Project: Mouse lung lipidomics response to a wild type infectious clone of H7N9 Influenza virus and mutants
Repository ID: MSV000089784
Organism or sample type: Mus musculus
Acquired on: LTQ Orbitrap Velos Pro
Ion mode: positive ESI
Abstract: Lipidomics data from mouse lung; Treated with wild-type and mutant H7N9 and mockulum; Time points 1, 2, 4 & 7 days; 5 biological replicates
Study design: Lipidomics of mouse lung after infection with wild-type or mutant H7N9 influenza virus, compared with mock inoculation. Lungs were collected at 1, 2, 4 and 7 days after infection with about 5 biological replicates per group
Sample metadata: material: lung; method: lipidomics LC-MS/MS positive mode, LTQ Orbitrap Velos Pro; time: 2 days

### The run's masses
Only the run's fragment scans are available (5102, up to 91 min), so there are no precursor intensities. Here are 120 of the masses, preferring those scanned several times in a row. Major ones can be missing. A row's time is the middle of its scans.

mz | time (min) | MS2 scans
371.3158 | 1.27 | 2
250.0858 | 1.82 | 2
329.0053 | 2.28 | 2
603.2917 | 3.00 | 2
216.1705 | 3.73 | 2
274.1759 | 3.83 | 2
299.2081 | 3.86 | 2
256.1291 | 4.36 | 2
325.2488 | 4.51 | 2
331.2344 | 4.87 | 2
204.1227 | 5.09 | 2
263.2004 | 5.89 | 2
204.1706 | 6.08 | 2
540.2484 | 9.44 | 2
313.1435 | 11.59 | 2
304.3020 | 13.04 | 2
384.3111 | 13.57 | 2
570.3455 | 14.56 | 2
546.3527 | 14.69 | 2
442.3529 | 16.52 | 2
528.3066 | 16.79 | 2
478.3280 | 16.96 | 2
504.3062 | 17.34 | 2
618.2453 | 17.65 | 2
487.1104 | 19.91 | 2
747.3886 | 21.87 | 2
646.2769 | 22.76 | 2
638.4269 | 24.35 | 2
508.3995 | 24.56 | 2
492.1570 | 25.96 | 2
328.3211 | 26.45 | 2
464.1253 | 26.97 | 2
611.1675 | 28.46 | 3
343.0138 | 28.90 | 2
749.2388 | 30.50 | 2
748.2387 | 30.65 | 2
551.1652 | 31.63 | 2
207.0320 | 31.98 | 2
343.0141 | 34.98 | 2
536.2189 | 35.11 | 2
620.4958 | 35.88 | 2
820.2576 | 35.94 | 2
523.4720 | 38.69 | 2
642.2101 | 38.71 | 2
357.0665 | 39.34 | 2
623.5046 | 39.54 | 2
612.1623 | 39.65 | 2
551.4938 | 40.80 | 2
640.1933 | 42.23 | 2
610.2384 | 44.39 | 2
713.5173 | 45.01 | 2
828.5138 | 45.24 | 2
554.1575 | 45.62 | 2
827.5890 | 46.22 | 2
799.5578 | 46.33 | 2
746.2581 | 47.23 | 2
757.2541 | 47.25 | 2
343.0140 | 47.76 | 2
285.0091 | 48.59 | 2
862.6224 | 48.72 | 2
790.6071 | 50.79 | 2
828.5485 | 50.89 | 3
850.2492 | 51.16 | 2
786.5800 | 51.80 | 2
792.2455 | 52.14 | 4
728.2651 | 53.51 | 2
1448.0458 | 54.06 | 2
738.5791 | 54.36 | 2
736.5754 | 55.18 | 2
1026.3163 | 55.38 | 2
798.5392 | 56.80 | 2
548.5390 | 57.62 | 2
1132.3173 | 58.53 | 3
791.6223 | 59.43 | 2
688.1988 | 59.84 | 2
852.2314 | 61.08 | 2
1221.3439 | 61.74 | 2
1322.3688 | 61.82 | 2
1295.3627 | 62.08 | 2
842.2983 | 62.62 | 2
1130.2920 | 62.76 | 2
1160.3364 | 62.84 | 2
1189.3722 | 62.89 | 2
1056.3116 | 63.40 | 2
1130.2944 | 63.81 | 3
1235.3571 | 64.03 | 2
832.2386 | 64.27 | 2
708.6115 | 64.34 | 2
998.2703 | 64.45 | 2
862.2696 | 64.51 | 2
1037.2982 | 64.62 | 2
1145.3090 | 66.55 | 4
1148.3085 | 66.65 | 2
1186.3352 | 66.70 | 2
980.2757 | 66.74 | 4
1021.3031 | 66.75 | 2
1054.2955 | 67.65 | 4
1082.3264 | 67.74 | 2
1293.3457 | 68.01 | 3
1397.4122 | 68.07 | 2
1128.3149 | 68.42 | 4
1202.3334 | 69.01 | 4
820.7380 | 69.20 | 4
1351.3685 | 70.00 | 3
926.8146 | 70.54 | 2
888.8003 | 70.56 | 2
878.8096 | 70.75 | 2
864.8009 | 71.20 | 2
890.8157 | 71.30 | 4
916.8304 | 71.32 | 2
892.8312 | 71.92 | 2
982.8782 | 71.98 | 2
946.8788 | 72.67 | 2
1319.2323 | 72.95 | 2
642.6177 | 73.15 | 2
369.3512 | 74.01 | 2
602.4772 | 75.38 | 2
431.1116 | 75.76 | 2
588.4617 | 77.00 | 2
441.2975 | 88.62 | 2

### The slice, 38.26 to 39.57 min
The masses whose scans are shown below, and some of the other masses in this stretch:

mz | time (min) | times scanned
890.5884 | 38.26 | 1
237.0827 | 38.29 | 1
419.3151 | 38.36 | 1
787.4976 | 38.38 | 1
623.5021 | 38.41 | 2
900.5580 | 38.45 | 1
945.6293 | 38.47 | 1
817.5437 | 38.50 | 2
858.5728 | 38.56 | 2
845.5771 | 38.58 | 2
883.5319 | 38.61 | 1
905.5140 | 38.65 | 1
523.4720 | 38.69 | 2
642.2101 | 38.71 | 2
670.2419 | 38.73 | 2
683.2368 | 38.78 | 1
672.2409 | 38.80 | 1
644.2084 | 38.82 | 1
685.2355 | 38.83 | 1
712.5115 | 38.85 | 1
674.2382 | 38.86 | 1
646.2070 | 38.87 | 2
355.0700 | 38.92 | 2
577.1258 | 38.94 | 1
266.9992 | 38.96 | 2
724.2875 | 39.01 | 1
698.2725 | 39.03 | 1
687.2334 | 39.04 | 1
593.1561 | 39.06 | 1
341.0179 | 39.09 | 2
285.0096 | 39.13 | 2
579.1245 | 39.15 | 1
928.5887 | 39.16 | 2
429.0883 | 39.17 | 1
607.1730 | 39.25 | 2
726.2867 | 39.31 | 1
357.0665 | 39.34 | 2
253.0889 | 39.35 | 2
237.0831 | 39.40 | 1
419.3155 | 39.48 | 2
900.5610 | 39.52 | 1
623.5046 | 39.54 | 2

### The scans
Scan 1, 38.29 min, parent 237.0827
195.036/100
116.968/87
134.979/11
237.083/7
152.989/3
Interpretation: Reads as inorganic or metal-containing ion.

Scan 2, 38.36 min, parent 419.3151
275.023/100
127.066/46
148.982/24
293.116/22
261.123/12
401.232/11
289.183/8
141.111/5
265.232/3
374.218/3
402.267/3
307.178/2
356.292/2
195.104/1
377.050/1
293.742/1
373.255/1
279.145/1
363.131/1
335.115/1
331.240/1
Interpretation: Best ion formula, uncertain: C26H43O4+. A better scan would help confirm this. Some main peaks are unassigned, so the spectrum may be mixed.

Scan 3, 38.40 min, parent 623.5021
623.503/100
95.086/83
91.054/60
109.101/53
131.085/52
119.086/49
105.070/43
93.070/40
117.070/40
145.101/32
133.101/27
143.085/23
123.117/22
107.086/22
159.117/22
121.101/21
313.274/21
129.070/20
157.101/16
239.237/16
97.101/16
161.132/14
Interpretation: Likely formula C41H68O5 ([M+H-H2O]+, ion C41H67O4+).
Peaks: 623.503 = C41H67O4+ (precursor) | 313.274 = C19H37O3+ | 239.237 = C16H31O+ | 161.132 = C12H17+ | 159.117 = C12H15+ | 157.101 = C12H13+ | 145.101 = C11H13+ | 143.085 = C11H11+ | 133.101 = C10H13+ | 131.085 = C10H11+ | 129.070 = C10H9+ | 123.117 = C9H15+ | 121.101 = C9H13+ | 119.086 = C9H11+ | 117.070 = C9H9+ | 109.101 = C8H13+ | 107.086 = C8H11+ | 105.070 = C8H9+ | 97.101 = C7H13+ | 95.086 = C7H11+ | 93.070 = C7H9+ | 91.054 = C7H7+

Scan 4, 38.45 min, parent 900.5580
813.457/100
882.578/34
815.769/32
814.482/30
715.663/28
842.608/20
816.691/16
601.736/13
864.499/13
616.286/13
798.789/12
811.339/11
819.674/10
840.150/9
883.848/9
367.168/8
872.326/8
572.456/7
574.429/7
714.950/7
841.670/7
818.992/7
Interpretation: Best ion formula, uncertain: C47H83NO13P+. This ion alone may not settle the call.

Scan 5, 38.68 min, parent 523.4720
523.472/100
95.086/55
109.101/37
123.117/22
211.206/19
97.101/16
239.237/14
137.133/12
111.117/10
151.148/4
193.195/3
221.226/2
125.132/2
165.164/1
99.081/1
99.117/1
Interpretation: Best ion formula, uncertain: C33H63O4+.
Peaks: 523.472 = C33H63O4+ (precursor) | 239.237 = C16H31O+ | 221.226 = C16H29+ | 211.206 = C14H27O+ | 193.195 = C14H25+ | 151.148 = C11H19+ | 137.133 = C10H17+ | 123.117 = C9H15+ | 111.117 = C8H15+ | 109.101 = C8H13+ | 97.101 = C7H13+ | 95.086 = C7H11+

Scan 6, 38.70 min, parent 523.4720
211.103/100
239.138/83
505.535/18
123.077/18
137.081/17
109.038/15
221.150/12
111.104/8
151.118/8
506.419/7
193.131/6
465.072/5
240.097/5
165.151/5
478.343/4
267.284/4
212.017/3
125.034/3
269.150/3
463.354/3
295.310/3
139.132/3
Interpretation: The ion is C33H63O4+. A better scan would help confirm this.

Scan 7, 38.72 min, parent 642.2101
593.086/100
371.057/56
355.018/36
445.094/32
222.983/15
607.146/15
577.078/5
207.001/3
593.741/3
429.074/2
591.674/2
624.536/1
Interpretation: Reads as siloxane background ion. A better scan would help confirm this.

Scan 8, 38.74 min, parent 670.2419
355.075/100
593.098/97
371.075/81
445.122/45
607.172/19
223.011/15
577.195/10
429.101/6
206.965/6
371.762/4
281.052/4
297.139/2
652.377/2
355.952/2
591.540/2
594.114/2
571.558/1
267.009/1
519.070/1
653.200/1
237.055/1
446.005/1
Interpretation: Reads as siloxane background ion. A better scan would help confirm this.

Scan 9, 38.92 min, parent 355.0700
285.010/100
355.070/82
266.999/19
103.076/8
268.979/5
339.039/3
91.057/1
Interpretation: Reads as siloxane background ion.

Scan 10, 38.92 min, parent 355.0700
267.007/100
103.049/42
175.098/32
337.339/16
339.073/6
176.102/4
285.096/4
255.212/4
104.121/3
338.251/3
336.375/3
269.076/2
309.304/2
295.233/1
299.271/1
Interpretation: Reads as siloxane background ion. A better scan would help confirm this.

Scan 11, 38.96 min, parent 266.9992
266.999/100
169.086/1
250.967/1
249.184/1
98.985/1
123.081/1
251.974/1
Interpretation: Reads as inorganic or metal-containing ion. A better scan would help confirm this.

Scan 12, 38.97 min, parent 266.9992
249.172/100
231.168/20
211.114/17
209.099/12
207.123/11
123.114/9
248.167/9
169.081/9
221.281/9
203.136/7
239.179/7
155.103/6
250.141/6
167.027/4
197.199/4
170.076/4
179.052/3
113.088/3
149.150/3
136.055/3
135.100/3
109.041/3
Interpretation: Reads as inorganic or metal-containing ion. A better scan would help confirm this.

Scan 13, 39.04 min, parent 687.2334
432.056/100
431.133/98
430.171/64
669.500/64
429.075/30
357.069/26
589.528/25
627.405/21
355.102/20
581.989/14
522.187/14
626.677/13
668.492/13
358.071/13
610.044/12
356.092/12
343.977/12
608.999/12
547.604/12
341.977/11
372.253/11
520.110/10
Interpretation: Candidate ion formulas, none certain: C35H40N2NaO9S+, score 0.08. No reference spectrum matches.

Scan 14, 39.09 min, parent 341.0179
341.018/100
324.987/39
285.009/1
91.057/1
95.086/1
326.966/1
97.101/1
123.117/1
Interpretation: Candidate ion formulas, none certain: C10H15O9P2+, score 0.44. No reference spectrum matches.

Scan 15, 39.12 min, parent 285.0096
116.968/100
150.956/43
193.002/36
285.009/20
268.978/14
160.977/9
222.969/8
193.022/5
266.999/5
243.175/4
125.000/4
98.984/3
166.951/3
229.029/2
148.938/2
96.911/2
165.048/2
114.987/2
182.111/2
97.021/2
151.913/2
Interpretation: Reads as inorganic or metal-containing ion.

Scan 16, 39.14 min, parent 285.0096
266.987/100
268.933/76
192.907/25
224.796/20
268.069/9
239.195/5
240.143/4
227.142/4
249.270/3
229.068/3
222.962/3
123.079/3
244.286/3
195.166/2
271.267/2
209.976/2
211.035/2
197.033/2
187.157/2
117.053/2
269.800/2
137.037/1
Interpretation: Reads as inorganic or metal-containing ion. A better scan would help confirm this.

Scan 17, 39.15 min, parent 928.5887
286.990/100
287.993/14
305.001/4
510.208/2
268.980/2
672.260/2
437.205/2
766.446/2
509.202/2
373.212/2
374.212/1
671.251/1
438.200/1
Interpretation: Best ion formula, uncertain: C49H87NO13P+. A better scan would help confirm this.

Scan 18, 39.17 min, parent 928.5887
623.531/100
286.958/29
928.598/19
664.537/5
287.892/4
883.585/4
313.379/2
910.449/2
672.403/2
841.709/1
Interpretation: Best ion formula, uncertain: C49H87NO13P+. A better scan would help confirm this.
Peaks: 928.598 = C49H87NO13P+ (precursor) | 664.537 = C36H74NO9+

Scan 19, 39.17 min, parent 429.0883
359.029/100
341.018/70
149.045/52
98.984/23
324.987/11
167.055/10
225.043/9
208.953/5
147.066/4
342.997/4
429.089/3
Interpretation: Reads as siloxane background ion.

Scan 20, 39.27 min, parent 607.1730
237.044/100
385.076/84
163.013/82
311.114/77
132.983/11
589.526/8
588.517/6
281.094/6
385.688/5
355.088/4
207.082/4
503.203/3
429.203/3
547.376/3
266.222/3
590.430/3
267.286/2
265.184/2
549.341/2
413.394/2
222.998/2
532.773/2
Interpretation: Candidate ion formulas, none certain: C31H31N2O9S+, score 0.17. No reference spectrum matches.

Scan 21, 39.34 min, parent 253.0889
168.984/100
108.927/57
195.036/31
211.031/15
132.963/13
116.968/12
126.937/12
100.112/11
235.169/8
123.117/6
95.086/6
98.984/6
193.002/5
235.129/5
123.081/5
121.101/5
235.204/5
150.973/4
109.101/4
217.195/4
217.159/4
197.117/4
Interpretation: By mass alone: 123.117 C9H15+, 95.086 C7H11+. No confident formula. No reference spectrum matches.

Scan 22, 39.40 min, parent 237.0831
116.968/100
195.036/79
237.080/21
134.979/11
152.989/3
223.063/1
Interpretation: Reads as inorganic or metal-containing ion.

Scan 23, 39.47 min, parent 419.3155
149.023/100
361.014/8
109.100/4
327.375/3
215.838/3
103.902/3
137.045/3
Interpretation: Likely formula C26H42O4 ([M+H]+, ion C26H43O4+).
Peaks: 149.023 = C8H5O3+
Ranked candidates for C26H42O4 [M+H]+: Diisononyl phthalate, CC(C)CCCCCCOC(=O)c1ccccc1C(=O)OCCCCCCC(C)C (0.29) | Octyl decyl phthalate, CCCCCCCCCCOC(=O)c1ccccc1C(=O)OCCCCCCCC (0.06) | 2-O-(5-methylhexyl) 1-O-undecyl benzene-1,2-dicarboxylate, CCCCCCCCCCCOC(=O)c1ccccc1C(=O)OCCCCC(C)C (0.05) | 1-O-dodecyl 2-O-(4-methylpentyl) benzene-1,2-dicarboxylate, CCCCCCCCCCCCOC(=O)c1ccccc1C(=O)OCCCC(C)C (0.04) | Dinonyl phthalate, CCCCCCCCCOC(=O)c1ccccc1C(=O)OCCCCCCCCC (0.04) | not listed (0.52)

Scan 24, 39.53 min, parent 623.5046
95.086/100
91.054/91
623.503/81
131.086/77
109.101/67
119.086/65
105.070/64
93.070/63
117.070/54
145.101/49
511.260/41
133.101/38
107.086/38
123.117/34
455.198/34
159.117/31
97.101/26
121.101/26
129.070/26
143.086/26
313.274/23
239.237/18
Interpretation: Likely formula C41H68O5 ([M+H-H2O]+, ion C41H67O4+). Class: Glycerolipids.
Peaks: 623.503 = C41H67O4+ (precursor) | 313.274 = C19H37O3+ | 239.237 = C16H31O+ | 159.117 = C12H15+ | 145.101 = C11H13+ | 143.086 = C11H11+ | 133.101 = C10H13+ | 131.086 = C10H11+ | 129.070 = C10H9+ | 123.117 = C9H15+ | 121.101 = C9H13+ | 119.086 = C9H11+ | 117.070 = C9H9+ | 109.101 = C8H13+ | 107.086 = C8H11+ | 105.070 = C8H9+ | 97.101 = C7H13+ | 95.086 = C7H11+ | 93.070 = C7H9+ | 91.054 = C7H7+

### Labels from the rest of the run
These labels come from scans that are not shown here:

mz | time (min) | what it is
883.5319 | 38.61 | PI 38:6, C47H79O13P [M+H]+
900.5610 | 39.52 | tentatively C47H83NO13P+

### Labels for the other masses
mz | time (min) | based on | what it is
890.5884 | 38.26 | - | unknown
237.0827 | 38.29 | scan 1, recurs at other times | probably an inorganic or metal-containing ion (perhaps background, or a peak's tail)
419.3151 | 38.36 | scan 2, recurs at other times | tentatively C26H43O4+ (the spectrum may be mixed) (perhaps background, or a peak's tail)
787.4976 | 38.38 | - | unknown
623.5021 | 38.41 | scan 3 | probably C41H68O5 [M+H-H2O]+
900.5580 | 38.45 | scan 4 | tentatively C47H83NO13P+
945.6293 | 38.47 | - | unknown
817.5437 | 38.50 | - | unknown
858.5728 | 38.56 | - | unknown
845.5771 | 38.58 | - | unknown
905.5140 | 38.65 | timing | probably [M+Na]+ of the molecule that gives 883.5319 (PI 38:6)
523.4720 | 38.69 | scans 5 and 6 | tentatively C33H63O4+
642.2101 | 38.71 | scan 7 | probably a siloxane background ion
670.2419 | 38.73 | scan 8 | probably a siloxane background ion
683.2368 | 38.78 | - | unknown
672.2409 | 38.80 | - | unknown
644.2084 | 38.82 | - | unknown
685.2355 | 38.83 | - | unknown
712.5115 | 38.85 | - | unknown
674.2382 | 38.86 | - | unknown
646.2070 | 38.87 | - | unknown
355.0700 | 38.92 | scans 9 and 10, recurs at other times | probably a siloxane background ion (perhaps background, or a peak's tail)
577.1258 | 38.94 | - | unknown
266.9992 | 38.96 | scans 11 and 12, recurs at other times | probably an inorganic or metal-containing ion (perhaps background, or a peak's tail)
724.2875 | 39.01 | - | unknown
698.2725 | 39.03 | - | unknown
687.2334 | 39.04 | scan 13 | unknown
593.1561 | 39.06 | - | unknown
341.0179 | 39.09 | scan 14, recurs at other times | unknown (perhaps background, or a peak's tail)
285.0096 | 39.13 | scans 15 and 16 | probably an inorganic or metal-containing ion
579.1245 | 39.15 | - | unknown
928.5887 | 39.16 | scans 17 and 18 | tentatively C49H87NO13P+
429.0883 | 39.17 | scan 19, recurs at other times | probably a siloxane background ion (perhaps background, or a peak's tail)
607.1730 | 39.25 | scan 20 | unknown
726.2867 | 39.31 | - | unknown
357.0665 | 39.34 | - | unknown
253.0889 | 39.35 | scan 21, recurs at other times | unknown (perhaps background, or a peak's tail)
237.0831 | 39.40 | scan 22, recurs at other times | probably an inorganic or metal-containing ion (perhaps background, or a peak's tail)
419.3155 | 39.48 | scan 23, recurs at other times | probably C26H42O4 [M+H]+ (perhaps background, or a peak's tail)
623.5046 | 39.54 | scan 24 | probably C41H68O5 [M+H-H2O]+

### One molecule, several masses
- At 38.61 min, 2 masses probably come from one molecule, PI 38:6 (C47H79O13P): 883.5319 [M+H]+ and 905.5140 [M+Na]+.